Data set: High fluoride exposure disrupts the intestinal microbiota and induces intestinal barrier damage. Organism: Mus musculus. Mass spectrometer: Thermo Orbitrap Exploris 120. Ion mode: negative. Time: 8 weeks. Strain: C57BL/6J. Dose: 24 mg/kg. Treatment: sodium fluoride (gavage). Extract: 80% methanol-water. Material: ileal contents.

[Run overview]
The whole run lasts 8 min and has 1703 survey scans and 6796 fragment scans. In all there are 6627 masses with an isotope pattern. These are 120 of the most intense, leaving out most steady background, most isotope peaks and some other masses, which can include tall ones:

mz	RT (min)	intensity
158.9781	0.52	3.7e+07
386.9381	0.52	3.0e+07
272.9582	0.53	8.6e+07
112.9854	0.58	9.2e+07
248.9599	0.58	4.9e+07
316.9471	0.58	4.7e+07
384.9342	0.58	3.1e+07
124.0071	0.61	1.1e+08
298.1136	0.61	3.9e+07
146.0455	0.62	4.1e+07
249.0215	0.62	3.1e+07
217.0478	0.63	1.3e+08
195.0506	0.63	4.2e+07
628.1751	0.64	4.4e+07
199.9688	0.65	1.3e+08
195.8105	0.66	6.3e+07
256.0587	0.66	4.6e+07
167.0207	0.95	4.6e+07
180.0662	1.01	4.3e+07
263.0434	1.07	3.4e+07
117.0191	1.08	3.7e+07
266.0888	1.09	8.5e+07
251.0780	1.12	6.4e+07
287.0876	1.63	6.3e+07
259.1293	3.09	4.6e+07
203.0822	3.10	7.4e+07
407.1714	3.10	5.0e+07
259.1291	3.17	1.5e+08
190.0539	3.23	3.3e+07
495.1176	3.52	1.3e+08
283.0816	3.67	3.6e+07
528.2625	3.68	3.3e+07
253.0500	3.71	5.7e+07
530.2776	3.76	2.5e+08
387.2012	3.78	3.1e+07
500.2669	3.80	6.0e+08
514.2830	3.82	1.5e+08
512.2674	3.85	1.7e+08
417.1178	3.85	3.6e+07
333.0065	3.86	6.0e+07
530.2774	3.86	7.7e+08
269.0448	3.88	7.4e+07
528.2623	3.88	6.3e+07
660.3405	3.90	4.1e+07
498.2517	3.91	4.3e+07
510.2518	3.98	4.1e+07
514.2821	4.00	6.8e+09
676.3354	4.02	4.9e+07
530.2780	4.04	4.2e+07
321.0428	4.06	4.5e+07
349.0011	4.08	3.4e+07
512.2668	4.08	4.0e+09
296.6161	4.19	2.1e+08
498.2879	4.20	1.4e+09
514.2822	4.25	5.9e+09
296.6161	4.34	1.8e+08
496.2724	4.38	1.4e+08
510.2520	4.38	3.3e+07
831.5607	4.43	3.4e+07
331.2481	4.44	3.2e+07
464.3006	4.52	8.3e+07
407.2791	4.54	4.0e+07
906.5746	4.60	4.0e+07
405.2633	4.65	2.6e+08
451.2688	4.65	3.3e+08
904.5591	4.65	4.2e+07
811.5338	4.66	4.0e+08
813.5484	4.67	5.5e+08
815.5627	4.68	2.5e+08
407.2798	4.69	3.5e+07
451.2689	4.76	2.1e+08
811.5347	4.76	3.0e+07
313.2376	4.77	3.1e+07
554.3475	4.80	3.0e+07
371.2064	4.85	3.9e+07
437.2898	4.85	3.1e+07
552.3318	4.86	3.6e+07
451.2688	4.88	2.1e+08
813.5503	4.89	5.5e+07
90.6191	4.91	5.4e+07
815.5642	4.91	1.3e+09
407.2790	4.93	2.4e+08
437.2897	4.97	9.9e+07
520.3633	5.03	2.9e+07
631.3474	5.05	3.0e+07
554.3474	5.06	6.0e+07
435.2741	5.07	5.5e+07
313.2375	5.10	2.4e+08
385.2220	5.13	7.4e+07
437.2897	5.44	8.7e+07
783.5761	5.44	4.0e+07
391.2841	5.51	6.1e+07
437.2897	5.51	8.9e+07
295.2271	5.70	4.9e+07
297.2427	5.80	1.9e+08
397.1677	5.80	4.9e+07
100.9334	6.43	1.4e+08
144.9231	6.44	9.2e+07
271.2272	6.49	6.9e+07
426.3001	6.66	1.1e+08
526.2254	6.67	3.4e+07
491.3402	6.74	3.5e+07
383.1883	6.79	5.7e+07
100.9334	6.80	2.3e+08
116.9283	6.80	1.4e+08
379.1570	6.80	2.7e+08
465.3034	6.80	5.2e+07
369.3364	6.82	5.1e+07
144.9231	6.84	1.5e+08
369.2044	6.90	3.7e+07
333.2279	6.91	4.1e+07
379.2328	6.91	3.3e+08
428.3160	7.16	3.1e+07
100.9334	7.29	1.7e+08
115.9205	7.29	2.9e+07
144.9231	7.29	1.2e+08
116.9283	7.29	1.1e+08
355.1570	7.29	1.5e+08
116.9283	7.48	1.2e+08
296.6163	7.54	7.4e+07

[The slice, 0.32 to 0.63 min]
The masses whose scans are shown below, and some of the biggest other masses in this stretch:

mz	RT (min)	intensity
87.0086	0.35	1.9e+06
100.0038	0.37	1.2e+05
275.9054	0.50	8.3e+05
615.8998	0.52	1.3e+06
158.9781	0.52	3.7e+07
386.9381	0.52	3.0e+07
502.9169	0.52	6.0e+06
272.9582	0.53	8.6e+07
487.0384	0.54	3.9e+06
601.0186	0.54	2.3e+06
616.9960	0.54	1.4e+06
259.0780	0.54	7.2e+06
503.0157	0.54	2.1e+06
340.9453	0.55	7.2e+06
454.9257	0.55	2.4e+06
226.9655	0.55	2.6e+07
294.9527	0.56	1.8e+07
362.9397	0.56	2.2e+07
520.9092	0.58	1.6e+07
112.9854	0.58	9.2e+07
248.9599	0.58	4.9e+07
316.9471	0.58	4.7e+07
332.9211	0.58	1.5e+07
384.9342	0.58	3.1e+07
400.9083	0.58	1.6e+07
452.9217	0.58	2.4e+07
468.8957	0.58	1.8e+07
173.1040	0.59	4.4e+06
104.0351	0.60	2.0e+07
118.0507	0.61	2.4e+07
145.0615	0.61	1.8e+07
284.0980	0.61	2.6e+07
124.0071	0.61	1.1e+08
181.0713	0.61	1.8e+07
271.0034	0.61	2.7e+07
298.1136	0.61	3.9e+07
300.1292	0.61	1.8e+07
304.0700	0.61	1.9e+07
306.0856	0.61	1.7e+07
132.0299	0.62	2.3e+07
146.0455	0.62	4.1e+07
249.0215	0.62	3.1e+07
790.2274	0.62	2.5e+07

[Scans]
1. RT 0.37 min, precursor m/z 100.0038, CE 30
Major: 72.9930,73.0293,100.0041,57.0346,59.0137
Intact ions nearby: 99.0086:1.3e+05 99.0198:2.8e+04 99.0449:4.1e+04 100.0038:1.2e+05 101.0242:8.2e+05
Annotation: C3H2NO3-; most likely C3H3NO3 as [M-H]-. No structure assigned. Estimated probability 0.99.
Structure candidates for C3H3NO3 [M-H]-, most likely first: 15% 2-cyano-2-hydroxyacetic acid, N#CC(O)C(=O)O (in silico); 5% [C-]#[N+]C(O)C(=O)O (in silico); 80% something else

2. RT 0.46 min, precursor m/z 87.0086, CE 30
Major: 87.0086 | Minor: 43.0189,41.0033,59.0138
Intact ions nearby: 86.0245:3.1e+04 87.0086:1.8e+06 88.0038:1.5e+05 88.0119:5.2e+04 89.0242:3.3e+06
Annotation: Peaks explained: 59.0138 C2H3O2-, 43.0189 C2H3O-, 41.0033 C2HO-. The ion is C3H3O3-. Estimated probability 1.00.

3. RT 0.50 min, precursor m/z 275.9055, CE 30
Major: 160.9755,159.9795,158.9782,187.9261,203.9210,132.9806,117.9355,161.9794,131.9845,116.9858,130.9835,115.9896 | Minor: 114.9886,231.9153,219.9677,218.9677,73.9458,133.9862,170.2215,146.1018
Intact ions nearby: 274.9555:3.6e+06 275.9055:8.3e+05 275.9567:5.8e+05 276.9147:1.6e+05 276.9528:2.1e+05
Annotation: Likely inorganic or metal-containing ion. Estimated probability 0.80.

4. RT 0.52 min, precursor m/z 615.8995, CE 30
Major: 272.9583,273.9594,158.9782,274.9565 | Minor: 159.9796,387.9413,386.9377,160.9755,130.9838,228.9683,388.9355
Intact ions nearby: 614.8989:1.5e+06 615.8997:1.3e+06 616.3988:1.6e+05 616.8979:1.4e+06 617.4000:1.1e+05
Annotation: Likely inorganic or metal-containing ion. Estimated probability 0.80.

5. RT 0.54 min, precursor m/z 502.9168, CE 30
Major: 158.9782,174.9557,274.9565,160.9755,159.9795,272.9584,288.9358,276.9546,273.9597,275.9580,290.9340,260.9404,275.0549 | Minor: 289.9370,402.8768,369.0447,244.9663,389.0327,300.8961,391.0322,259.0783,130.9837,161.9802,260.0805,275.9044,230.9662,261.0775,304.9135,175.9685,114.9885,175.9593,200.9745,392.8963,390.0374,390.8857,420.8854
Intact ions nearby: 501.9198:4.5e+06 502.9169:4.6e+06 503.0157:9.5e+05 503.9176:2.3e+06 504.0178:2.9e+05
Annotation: Likely inorganic or metal-containing ion. Estimated probability 0.80.

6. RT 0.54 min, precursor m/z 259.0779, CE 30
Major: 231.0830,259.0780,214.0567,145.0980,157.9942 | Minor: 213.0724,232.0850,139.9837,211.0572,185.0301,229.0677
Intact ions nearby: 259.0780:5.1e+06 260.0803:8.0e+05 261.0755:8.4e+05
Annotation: Precursor loses CO to 231.0830, CH3NO to 214.0567.

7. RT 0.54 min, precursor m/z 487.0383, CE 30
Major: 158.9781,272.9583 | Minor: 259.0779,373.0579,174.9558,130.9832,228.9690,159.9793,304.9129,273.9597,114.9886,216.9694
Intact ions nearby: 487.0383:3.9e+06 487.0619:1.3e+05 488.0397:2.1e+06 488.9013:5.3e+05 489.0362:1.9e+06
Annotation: Likely inorganic or metal-containing ion. Estimated probability 0.80.

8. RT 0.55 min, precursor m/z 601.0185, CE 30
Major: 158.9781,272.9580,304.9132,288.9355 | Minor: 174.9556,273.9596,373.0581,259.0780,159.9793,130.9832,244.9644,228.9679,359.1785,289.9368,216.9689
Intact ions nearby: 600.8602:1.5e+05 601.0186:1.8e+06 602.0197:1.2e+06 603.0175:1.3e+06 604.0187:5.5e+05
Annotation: Likely inorganic or metal-containing ion. Estimated probability 0.80.

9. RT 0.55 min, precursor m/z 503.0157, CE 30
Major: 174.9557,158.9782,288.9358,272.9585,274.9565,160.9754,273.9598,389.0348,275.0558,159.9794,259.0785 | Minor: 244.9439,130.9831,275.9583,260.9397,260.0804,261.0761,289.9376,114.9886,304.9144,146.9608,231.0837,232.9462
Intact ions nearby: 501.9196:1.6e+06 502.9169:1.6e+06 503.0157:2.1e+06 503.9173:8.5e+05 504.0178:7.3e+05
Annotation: Likely inorganic or metal-containing ion. Estimated probability 0.80.

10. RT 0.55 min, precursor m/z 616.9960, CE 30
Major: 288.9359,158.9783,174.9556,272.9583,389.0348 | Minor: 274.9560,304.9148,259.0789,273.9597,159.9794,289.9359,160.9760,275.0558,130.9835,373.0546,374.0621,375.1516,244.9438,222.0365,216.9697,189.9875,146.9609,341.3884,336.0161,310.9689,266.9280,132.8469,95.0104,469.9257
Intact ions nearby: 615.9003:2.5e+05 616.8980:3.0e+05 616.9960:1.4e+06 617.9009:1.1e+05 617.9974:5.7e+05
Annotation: Likely inorganic or metal-containing ion. Estimated probability 0.80.

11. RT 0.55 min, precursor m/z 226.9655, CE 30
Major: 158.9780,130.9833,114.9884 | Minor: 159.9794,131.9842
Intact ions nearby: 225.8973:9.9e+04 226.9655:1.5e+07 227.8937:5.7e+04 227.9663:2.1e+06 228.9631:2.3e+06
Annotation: Likely inorganic or metal-containing ion. Estimated probability 0.80.

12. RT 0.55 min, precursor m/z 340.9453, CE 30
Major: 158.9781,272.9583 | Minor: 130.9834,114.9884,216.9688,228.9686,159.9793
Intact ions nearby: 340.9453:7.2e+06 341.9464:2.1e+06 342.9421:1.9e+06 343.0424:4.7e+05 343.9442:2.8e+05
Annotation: Likely inorganic or metal-containing ion. Estimated probability 0.80.

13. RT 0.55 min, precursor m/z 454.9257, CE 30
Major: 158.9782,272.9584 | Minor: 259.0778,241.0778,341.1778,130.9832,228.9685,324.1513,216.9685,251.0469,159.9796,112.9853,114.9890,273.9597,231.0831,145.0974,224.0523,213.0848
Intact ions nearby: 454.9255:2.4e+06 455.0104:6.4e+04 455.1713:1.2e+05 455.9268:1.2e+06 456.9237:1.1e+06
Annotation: Likely inorganic or metal-containing ion. Estimated probability 0.80.

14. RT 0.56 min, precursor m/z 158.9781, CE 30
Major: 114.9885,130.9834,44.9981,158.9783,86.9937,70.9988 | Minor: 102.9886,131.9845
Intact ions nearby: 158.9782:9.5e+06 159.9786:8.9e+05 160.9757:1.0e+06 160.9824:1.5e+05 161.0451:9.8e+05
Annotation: Probably not a sample metabolite as such: magnesium adduct ion, MgC3H3O6-. Estimated probability 0.70.

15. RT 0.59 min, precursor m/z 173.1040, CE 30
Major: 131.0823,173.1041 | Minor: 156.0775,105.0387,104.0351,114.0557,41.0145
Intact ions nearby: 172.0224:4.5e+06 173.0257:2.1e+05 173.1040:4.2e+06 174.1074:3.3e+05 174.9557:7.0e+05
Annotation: The ion is C6H13N4O2-. Estimated probability 1.00. Likely class: Carboxylic acids and derivatives.

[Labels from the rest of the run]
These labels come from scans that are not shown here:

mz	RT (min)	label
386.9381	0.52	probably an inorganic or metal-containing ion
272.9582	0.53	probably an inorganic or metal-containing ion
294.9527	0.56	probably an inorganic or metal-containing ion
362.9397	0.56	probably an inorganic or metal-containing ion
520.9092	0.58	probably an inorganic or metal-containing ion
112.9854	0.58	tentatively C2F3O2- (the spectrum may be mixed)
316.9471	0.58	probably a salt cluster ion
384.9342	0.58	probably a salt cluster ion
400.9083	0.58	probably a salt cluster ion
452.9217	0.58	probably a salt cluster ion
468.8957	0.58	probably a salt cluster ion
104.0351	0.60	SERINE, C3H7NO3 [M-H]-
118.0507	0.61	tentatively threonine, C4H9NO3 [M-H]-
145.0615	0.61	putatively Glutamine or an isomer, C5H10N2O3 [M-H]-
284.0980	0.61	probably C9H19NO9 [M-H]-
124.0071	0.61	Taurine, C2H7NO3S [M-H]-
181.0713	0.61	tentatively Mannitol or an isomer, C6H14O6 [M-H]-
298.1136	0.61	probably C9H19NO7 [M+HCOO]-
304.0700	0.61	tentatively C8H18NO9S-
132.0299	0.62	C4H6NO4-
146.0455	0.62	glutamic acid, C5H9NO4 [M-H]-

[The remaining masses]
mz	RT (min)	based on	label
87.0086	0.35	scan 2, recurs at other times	C3H3O3- (perhaps background, or a peak's tail)
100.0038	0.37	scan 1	probably C3H3NO3 [M-H]-
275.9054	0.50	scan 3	probably an inorganic or metal-containing ion
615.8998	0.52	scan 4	probably an inorganic or metal-containing ion
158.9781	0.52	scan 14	probably a magnesium adduct ion
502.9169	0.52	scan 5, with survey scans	probably an isotope peak of 500.9186
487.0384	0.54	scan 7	probably an inorganic or metal-containing ion
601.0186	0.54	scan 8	probably an inorganic or metal-containing ion
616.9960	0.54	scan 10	probably an inorganic or metal-containing ion
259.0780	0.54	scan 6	unknown
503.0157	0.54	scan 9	probably an inorganic or metal-containing ion
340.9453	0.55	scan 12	probably an inorganic or metal-containing ion
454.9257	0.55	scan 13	probably an inorganic or metal-containing ion
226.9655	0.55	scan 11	probably an inorganic or metal-containing ion
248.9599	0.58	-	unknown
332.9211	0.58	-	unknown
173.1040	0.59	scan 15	C6H13N4O2-
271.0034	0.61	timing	probably [2M+Na-2H]- of the molecule that gives 124.0071 (Taurine)
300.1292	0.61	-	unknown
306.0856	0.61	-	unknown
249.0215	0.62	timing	probably [2M-H]- of the molecule that gives 124.0071 (Taurine)
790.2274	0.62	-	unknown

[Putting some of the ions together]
- At 0.61 min, 3 masses probably come from one molecule, Taurine (C2H7NO3S): 124.0071 [M-H]-, 249.0215 [2M-H]- and 271.0034 [2M+Na-2H]-.